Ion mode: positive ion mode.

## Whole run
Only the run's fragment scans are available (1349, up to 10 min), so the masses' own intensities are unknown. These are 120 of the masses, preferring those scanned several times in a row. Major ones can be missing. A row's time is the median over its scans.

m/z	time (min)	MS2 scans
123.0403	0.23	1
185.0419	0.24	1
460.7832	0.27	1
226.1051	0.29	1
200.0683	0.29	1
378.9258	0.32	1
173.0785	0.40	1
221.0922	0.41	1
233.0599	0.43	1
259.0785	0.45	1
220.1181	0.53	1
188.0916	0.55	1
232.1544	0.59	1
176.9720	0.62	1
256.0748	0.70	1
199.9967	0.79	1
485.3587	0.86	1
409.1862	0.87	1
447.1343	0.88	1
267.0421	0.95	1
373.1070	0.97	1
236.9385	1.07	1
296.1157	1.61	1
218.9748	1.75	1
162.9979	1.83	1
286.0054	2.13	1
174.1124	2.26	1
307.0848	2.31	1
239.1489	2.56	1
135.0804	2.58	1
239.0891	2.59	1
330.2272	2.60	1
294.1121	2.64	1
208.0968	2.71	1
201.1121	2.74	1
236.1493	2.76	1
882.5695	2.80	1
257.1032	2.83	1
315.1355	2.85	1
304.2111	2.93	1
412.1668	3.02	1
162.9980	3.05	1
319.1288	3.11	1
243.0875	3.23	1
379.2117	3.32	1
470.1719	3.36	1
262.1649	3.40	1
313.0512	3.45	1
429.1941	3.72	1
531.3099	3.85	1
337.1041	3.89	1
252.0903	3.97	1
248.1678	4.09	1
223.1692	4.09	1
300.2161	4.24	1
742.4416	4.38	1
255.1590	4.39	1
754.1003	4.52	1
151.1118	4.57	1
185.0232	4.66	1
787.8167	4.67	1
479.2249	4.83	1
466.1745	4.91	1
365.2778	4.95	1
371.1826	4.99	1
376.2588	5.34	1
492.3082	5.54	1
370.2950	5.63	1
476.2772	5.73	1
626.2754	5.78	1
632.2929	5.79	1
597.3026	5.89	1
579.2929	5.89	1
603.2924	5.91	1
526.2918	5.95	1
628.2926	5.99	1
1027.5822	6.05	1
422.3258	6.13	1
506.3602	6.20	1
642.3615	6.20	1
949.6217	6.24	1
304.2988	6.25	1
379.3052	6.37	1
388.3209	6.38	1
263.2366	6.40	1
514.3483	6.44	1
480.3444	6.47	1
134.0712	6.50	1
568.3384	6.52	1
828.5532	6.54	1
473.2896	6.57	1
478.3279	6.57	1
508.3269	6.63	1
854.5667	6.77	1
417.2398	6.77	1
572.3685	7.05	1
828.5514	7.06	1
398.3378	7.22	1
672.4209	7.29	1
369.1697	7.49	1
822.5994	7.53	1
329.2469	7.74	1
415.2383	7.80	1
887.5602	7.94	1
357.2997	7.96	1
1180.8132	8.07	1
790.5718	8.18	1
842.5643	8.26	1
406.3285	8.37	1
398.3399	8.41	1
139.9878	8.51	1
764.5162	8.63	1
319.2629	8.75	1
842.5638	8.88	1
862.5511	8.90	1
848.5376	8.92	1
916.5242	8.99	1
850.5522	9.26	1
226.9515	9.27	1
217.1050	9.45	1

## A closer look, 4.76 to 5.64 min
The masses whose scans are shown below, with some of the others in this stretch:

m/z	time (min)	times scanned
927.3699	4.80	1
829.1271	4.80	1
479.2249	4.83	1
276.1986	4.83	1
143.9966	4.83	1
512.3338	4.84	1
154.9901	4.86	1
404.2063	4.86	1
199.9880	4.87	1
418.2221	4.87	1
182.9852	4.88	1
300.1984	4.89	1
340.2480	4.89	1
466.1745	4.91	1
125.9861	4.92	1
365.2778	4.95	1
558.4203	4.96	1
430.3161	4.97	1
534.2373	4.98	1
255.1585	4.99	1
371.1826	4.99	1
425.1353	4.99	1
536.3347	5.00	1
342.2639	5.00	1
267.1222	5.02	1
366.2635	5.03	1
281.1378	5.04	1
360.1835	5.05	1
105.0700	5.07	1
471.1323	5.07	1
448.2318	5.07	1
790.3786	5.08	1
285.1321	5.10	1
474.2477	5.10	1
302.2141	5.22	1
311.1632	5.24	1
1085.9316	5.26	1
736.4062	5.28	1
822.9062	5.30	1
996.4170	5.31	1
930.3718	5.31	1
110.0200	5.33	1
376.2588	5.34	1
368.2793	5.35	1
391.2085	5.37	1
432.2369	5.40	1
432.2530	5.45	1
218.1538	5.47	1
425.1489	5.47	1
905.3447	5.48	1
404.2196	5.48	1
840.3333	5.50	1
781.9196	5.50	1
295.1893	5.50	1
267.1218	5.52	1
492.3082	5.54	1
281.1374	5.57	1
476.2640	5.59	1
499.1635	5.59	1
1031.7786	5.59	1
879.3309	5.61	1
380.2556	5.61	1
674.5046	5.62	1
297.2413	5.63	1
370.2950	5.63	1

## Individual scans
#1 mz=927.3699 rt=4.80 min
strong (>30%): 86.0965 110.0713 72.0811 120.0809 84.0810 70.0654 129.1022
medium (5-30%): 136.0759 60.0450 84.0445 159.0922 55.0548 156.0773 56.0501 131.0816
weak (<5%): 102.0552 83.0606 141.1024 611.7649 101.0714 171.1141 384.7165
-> Small ions: 159.0922 C10H11N2+, 136.0759 C8H10NO+, 131.0816 C5H11N2O2+, 129.1022 C6H13N2O+, 120.0809 C8H10N+, 110.0713 C5H8N3+, 86.0965 C5H12N+, 84.0810 C5H10N+, 84.0445 C4H6NO+, 72.0811 C4H10N+, 70.0654 C4H8N+, 60.0450 C2H6NO+, 56.0501 C3H6N+, 55.0548 C4H7+. Possible markers: 136.0759 (tyrosine immonium), 120.0809 (phenylalanine immonium), 110.0713 (histidine immonium).

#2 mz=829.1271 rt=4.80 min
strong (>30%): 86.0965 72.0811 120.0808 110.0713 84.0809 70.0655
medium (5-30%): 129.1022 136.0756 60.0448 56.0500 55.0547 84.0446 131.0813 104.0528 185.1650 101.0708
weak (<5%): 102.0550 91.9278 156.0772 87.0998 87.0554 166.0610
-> Small ions: 136.0756 C8H10NO+, 131.0813 C5H11N2O2+, 129.1022 C6H13N2O+, 120.0808 C8H10N+, 110.0713 C5H8N3+, 101.0708 C4H9N2O+, 86.0965 C5H12N+, 84.0809 C5H10N+, 84.0446 C4H6NO+, 72.0811 C4H10N+, 70.0655 C4H8N+, 60.0448 C2H6NO+, 56.0500 C3H6N+, 55.0547 C4H7+. Possible markers: 136.0756 (tyrosine immonium), 120.0808 (phenylalanine immonium), 110.0713 (histidine immonium).

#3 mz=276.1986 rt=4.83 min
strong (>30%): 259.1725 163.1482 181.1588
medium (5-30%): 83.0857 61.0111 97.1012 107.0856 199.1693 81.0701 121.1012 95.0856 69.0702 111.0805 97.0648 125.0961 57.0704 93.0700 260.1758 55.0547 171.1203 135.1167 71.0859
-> Precursor loses NH3 to 259.1725. Ranked ion formulas (unconfirmed): C14H30NO2S+, score 0.82. The first would be C14H29NO2S as [M+H]+. If C14H30NO2S+: fragments: 259.1725 C14H27O2S+, 199.1693 C12H23O2+, 181.1588 C12H21O+, 171.1203 C10H19S+, 163.1482 C12H19+, 135.1167 C10H15+, 125.0961 C8H13O+, 121.1012 C9H13+, 111.0805 C7H11O+, 107.0856 C8H11+, 97.1012 C7H13+, 97.0648 C6H9O+, 95.0856 C7H11+, 93.0700 C7H9+, 83.0857 C6H11+, 81.0701 C6H9+, 71.0859 C5H11+, 69.0702 C5H9+, 61.0111 C2H5S+, 57.0704 C4H9+, 55.0547 C4H7+.

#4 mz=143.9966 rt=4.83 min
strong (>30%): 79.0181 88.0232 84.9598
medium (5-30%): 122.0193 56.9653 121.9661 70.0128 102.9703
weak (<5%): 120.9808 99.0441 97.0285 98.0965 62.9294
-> Likely inorganic or metal-containing ion. A better scan would help confirm this.

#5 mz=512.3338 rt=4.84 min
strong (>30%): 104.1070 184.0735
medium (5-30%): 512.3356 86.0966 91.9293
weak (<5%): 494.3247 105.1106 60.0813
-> Tentatively the lipid LPC 16:0;O (C24H50NO8P, [M+H]+).
Peak assignments:
- 512.3356 C24H51NO8P+ precursor
- 184.0735 C5H15NO4P+
- 104.1070 C5H14NO+
- 86.0966 C5H12N+

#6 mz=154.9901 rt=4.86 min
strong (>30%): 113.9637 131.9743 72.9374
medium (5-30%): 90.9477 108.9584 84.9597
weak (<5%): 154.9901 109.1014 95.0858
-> Likely inorganic or metal-containing ion.

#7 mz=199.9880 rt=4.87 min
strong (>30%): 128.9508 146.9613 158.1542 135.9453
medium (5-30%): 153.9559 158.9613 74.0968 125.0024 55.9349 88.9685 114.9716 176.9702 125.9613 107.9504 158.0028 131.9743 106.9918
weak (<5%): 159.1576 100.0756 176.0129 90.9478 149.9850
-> Likely inorganic or metal-containing ion.

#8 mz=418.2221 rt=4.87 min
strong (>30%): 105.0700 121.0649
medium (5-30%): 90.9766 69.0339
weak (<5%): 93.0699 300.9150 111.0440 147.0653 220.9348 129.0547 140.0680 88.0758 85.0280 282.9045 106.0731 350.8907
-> Likely formula C23H28O6 ([M+NH4]+, ion C23H32NO6+).
Structure candidates for C23H28O6 [M+NH4]+, most likely first:
- 0.08 Cc1ccc(C2OC(C(O)CO)C3OC(c4ccc(C)cc4)OC(C)C3O2)cc1 (in silico)
- 0.04 Cc1ccc(C2COC3COC(c4ccc(C)cc4)OC3C(C(O)CO)O2)cc1
- 0.04 Cc1ccc(C2OC3COC(c4ccc(C)c(C)c4)OC3C(C(O)CO)O2)cc1
- 0.84 something else
Peak assignments:
- 121.0649 C8H9O+
- 105.0700 C8H9+
- 69.0339 C4H5O+

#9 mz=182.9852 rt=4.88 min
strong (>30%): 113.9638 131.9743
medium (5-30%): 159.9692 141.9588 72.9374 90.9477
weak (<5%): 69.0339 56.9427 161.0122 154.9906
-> Likely inorganic or metal-containing ion.

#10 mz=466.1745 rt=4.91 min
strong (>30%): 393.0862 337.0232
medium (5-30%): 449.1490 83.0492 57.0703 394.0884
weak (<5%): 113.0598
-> Precursor loses NH3 to 449.1490. Small ions: 83.0492 C5H7O+, 57.0703 C4H9+. Ranked ion formulas (unconfirmed): C28H24N3O4+, score 0.30.

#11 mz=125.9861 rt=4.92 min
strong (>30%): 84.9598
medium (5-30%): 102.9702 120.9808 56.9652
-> Probably not a sample metabolite as such: calcium adduct ion, CaC3H4NO2+.

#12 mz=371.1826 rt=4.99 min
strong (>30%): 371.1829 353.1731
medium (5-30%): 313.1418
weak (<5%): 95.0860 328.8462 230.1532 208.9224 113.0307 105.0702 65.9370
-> Likely formula C20H28O5 ([M+Na]+, ion C20H28NaO5+).
Peak assignments:
- 371.1829 C20H28NaO5+ precursor
- 353.1731 C20H26NaO4+ (loss of H2O)
- 313.1418 C17H22NaO4+ (loss of C3H6O)
- 105.0702 C8H9+
- 95.0860 C7H11+

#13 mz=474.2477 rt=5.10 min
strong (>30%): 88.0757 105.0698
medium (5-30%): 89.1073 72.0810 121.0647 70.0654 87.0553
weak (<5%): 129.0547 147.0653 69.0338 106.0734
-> Small ions: 121.0647 C8H9O+, 105.0698 C8H9+, 89.1073 C4H13N2+, 88.0757 C4H10NO+, 87.0553 C3H7N2O+, 72.0810 C4H10N+, 70.0654 C4H8N+.

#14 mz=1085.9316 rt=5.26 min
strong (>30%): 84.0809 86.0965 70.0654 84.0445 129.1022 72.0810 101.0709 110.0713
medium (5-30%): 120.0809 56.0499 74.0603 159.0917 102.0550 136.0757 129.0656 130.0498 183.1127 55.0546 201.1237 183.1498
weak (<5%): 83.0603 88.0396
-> Small ions: 159.0917 C10H11N2+, 136.0757 C8H10NO+, 130.0498 C5H8NO3+, 129.1022 C6H13N2O+, 129.0656 C5H9N2O2+, 120.0809 C8H10N+, 110.0713 C5H8N3+, 102.0550 C4H8NO2+, 101.0709 C4H9N2O+, 86.0965 C5H12N+, 84.0809 C5H10N+, 84.0445 C4H6NO+, 74.0603 C3H8NO+, 72.0810 C4H10N+, 70.0654 C4H8N+, 56.0499 C3H6N+, 55.0546 C4H7+. Possible markers: 120.0809 (phenylalanine immonium), 110.0713 (histidine immonium), 86.0965 (leucine or isoleucine immonium).

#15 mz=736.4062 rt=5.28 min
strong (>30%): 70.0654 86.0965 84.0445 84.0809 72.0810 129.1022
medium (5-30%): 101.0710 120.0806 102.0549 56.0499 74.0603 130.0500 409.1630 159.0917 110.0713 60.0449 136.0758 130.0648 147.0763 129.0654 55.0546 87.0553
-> Small ions: 159.0917 C10H11N2+, 147.0763 C5H11N2O3+, 136.0758 C8H10NO+, 130.0648 C9H8N+, 130.0500 C5H8NO3+, 129.1022 C6H13N2O+, 129.0654 C5H9N2O2+, 120.0806 C8H10N+, 110.0713 C5H8N3+, 102.0549 C4H8NO2+, 101.0710 C4H9N2O+, 87.0553 C3H7N2O+, 86.0965 C5H12N+, 84.0809 C5H10N+, 84.0445 C4H6NO+, 74.0603 C3H8NO+, 72.0810 C4H10N+, 70.0654 C4H8N+, 60.0449 C2H6NO+, 56.0499 C3H6N+, 55.0546 C4H7+. Possible markers: 120.0806 (phenylalanine immonium), 84.0809 (lysine or pipecolate immonium), 84.0445 (glutamate or glutamine fragment).

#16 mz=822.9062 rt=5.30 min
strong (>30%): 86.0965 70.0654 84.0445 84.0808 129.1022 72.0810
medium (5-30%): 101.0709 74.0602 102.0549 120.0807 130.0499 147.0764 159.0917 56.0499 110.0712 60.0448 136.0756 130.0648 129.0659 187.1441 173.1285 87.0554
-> Small ions: 173.1285 C8H17N2O2+, 159.0917 C10H11N2+, 147.0764 C5H11N2O3+, 136.0756 C8H10NO+, 130.0648 C9H8N+, 130.0499 C5H8NO3+, 129.1022 C6H13N2O+, 129.0659 C5H9N2O2+, 120.0807 C8H10N+, 110.0712 C5H8N3+, 102.0549 C4H8NO2+, 101.0709 C4H9N2O+, 87.0554 C3H7N2O+, 86.0965 C5H12N+, 84.0808 C5H10N+, 84.0445 C4H6NO+, 74.0602 C3H8NO+, 72.0810 C4H10N+, 70.0654 C4H8N+, 60.0448 C2H6NO+, 56.0499 C3H6N+. Possible markers: 159.0917 (tryptophan immonium), 120.0807 (phenylalanine immonium), 86.0965 (leucine or isoleucine immonium).

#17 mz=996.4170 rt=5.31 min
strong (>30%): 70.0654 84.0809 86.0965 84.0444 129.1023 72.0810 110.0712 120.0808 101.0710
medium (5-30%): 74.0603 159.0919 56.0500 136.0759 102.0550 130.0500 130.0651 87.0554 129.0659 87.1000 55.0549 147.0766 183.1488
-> Small ions: 159.0919 C10H11N2+, 147.0766 C5H11N2O3+, 136.0759 C8H10NO+, 130.0651 C9H8N+, 130.0500 C5H8NO3+, 129.1023 C6H13N2O+, 129.0659 C5H9N2O2+, 120.0808 C8H10N+, 110.0712 C5H8N3+, 102.0550 C4H8NO2+, 101.0710 C4H9N2O+, 87.0554 C3H7N2O+, 86.0965 C5H12N+, 84.0809 C5H10N+, 84.0444 C4H6NO+, 74.0603 C3H8NO+, 72.0810 C4H10N+, 70.0654 C4H8N+, 56.0500 C3H6N+, 55.0549 C4H7+. Possible markers: 159.0919 (tryptophan immonium), 120.0808 (phenylalanine immonium), 110.0712 (histidine immonium).

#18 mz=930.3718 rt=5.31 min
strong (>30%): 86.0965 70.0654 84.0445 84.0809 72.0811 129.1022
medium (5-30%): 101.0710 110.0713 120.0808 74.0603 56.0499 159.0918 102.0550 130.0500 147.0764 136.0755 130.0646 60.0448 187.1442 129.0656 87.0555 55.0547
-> Small ions: 159.0918 C10H11N2+, 147.0764 C5H11N2O3+, 136.0755 C8H10NO+, 130.0646 C9H8N+, 130.0500 C5H8NO3+, 129.1022 C6H13N2O+, 129.0656 C5H9N2O2+, 120.0808 C8H10N+, 110.0713 C5H8N3+, 102.0550 C4H8NO2+, 101.0710 C4H9N2O+, 87.0555 C3H7N2O+, 86.0965 C5H12N+, 84.0809 C5H10N+, 84.0445 C4H6NO+, 74.0603 C3H8NO+, 72.0811 C4H10N+, 70.0654 C4H8N+, 60.0448 C2H6NO+, 56.0499 C3H6N+, 55.0547 C4H7+. Possible markers: 159.0918 (tryptophan immonium), 120.0808 (phenylalanine immonium), 110.0713 (histidine immonium).

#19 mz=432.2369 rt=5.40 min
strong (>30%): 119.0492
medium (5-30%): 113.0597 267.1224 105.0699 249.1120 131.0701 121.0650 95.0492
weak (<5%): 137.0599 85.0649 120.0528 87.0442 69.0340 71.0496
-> Likely formula C24H30O6 ([M+NH4]+, ion C24H34NO6+).
Peak assignments:
- 267.1224 C14H19O5+
- 249.1120 C14H17O4+
- 137.0599 C8H9O2+
- 131.0701 C6H11O3+
- 121.0650 C8H9O+
- 119.0492 C8H7O+
- 113.0597 C6H9O2+
- 105.0699 C8H9+
- 95.0492 C6H7O+
- 85.0649 C5H9O+

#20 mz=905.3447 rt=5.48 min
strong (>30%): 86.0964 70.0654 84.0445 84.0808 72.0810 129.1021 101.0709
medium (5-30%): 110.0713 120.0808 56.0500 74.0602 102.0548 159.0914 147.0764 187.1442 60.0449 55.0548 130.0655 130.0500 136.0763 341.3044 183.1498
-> Small ions: 159.0914 C10H11N2+, 147.0764 C5H11N2O3+, 136.0763 C8H10NO+, 130.0655 C9H8N+, 130.0500 C5H8NO3+, 129.1021 C6H13N2O+, 120.0808 C8H10N+, 110.0713 C5H8N3+, 102.0548 C4H8NO2+, 101.0709 C4H9N2O+, 86.0964 C5H12N+, 84.0808 C5H10N+, 84.0445 C4H6NO+, 74.0602 C3H8NO+, 72.0810 C4H10N+, 70.0654 C4H8N+, 60.0449 C2H6NO+, 56.0500 C3H6N+, 55.0548 C4H7+. Possible markers: 120.0808 (phenylalanine immonium), 110.0713 (histidine immonium), 86.0964 (leucine or isoleucine immonium).

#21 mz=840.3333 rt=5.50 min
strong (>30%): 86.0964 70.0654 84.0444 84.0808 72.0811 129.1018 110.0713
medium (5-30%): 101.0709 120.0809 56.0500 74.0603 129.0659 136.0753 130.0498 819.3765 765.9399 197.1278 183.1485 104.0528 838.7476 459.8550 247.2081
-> Small ions: 130.0498 C5H8NO3+, 129.0659 C5H9N2O2+, 120.0809 C8H10N+, 110.0713 C5H8N3+, 101.0709 C4H9N2O+, 86.0964 C5H12N+, 84.0808 C5H10N+, 84.0444 C4H6NO+, 74.0603 C3H8NO+, 72.0811 C4H10N+, 70.0654 C4H8N+, 56.0500 C3H6N+. Possible markers: 120.0809 (phenylalanine immonium), 110.0713 (histidine immonium), 86.0964 (leucine or isoleucine immonium).

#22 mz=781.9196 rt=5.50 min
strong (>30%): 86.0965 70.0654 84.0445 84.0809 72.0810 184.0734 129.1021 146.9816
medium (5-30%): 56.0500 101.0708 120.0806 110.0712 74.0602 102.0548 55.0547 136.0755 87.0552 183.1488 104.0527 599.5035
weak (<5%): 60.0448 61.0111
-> Small ions: 136.0755 C8H10NO+, 129.1021 C6H13N2O+, 120.0806 C8H10N+, 110.0712 C5H8N3+, 102.0548 C4H8NO2+, 101.0708 C4H9N2O+, 87.0552 C3H7N2O+, 86.0965 C5H12N+, 84.0809 C5H10N+, 84.0445 C4H6NO+, 74.0602 C3H8NO+, 72.0810 C4H10N+, 70.0654 C4H8N+, 56.0500 C3H6N+, 55.0547 C4H7+. Possible markers: 120.0806 (phenylalanine immonium), 110.0712 (histidine immonium), 84.0809 (lysine or pipecolate immonium).

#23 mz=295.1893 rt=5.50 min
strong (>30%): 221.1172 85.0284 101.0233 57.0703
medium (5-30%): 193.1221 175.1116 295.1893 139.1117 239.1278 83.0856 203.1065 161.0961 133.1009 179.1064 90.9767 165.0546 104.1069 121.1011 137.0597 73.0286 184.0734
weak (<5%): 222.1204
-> Likely formula C17H26O4 ([M+H]+, ion C17H27O4+).
Peak assignments:
- 295.1893 C17H27O4+ precursor
- 239.1278 C13H19O4+ (loss of C4H8)
- 221.1172 C13H17O3+ (loss of C4H10O)
- 193.1221 C12H17O2+
- 179.1064 C11H15O2+
- 175.1116 C12H15O+
- 165.0546 C9H9O3+
- 161.0961 C11H13O+
- 139.1117 C9H15O+
- 137.0597 C8H9O2+
- 133.1009 C10H13+
- 121.1011 C9H13+
- 101.0233 C4H5O3+
- 85.0284 C4H5O2+
- 83.0856 C6H11+
- 73.0286 C3H5O2+
- 57.0703 C4H9+

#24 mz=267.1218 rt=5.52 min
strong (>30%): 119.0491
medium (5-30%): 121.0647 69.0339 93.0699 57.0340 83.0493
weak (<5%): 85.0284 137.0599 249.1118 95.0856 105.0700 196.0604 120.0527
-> Ion formula probably C14H19O5+. A better scan would help confirm this.
Peak assignments:
- 121.0647 C8H9O+
- 119.0491 C8H7O+
- 93.0699 C7H9+
- 83.0493 C5H7O+
- 69.0339 C4H5O+
- 57.0340 C3H5O+

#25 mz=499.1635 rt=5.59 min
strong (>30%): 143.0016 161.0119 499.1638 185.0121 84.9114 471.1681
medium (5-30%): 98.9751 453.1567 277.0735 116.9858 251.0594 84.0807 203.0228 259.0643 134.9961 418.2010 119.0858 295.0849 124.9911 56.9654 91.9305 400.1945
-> Precursor loses CO to 471.1681. Small ions: 119.0858 C9H11+, 84.0807 C5H10N+. Possible markers: 84.0807 (lysine or pipecolate immonium).

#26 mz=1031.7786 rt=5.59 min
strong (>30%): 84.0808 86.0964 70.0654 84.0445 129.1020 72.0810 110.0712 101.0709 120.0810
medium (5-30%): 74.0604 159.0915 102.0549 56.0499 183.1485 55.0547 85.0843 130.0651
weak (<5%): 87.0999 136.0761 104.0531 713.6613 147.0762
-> Small ions: 159.0915 C10H11N2+, 130.0651 C9H8N+, 129.1020 C6H13N2O+, 120.0810 C8H10N+, 110.0712 C5H8N3+, 102.0549 C4H8NO2+, 101.0709 C4H9N2O+, 86.0964 C5H12N+, 84.0808 C5H10N+, 84.0445 C4H6NO+, 74.0604 C3H8NO+, 72.0810 C4H10N+, 70.0654 C4H8N+, 56.0499 C3H6N+, 55.0547 C4H7+. Possible markers: 159.0915 (tryptophan immonium), 120.0810 (phenylalanine immonium), 110.0712 (histidine immonium).

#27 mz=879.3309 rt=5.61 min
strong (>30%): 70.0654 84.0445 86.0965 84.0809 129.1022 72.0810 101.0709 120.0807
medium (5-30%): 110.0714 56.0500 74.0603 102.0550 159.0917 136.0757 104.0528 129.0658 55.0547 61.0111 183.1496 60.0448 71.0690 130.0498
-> Small ions: 159.0917 C10H11N2+, 136.0757 C8H10NO+, 130.0498 C5H8NO3+, 129.1022 C6H13N2O+, 129.0658 C5H9N2O2+, 120.0807 C8H10N+, 110.0714 C5H8N3+, 102.0550 C4H8NO2+, 101.0709 C4H9N2O+, 86.0965 C5H12N+, 84.0809 C5H10N+, 84.0445 C4H6NO+, 74.0603 C3H8NO+, 72.0810 C4H10N+, 70.0654 C4H8N+, 60.0448 C2H6NO+, 56.0500 C3H6N+, 55.0547 C4H7+. Possible markers: 120.0807 (phenylalanine immonium), 110.0714 (histidine immonium), 86.0965 (leucine or isoleucine immonium).

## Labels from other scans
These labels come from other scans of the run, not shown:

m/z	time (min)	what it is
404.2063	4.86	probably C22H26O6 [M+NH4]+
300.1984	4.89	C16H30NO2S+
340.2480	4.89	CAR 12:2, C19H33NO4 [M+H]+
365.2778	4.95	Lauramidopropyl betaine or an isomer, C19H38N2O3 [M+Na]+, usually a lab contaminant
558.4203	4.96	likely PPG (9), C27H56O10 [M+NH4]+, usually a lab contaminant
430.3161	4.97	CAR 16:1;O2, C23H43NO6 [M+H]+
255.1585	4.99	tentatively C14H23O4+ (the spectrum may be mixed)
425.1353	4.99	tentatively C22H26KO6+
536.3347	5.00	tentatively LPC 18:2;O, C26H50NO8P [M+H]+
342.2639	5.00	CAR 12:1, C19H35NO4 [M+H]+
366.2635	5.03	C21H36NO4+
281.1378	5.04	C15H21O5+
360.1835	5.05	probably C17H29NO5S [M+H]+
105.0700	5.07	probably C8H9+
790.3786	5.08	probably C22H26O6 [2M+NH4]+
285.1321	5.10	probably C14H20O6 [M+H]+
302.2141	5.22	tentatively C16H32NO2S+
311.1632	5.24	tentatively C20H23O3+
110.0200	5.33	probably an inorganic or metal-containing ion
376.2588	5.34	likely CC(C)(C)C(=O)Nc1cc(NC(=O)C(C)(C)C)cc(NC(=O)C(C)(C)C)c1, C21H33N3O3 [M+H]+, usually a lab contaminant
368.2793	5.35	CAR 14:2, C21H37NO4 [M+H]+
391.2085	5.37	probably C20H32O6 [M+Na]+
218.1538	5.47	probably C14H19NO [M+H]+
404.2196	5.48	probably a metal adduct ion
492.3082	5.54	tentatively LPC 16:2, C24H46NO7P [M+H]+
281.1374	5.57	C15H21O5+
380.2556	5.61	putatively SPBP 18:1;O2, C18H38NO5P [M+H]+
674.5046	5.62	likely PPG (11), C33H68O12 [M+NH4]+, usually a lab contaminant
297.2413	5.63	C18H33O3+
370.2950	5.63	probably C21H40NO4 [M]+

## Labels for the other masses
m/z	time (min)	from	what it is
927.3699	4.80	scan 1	no label
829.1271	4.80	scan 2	no label
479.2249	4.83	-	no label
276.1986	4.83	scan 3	no label
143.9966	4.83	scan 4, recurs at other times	probably an inorganic or metal-containing ion (perhaps background, or a peak's tail)
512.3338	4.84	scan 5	tentatively LPC 16:0;O, C24H50NO8P [M+H]+
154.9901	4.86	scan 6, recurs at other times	probably an inorganic or metal-containing ion (perhaps background, or a peak's tail)
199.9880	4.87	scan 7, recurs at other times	probably an inorganic or metal-containing ion (perhaps background, or a peak's tail)
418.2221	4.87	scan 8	probably C23H28O6 [M+NH4]+
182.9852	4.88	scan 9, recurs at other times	probably an inorganic or metal-containing ion (perhaps background, or a peak's tail)
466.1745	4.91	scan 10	no label
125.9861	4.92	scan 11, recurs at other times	probably a calcium adduct ion (perhaps background, or a peak's tail)
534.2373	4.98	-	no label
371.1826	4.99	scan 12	probably C20H28O5 [M+Na]+
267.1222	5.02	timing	probably [M+H-H2O]+ of the molecule that gives 285.1321 (C14H20O6)
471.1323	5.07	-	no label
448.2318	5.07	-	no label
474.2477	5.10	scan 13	no label
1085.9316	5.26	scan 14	no label
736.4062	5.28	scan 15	no label
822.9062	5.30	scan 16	no label
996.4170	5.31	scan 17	no label
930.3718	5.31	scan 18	no label
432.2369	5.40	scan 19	probably C24H30O6 [M+NH4]+
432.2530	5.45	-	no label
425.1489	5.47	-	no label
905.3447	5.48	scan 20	no label
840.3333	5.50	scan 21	no label
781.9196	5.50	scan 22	no label
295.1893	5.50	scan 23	probably C17H26O4 [M+H]+
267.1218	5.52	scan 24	tentatively C14H19O5+
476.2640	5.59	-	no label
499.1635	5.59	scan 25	no label
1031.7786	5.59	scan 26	no label
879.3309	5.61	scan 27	no label

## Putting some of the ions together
- At 5.10 min, 2 masses probably come from one molecule, C14H20O6: 285.1321 [M+H]+ and 267.1222 [M+H-H2O]+.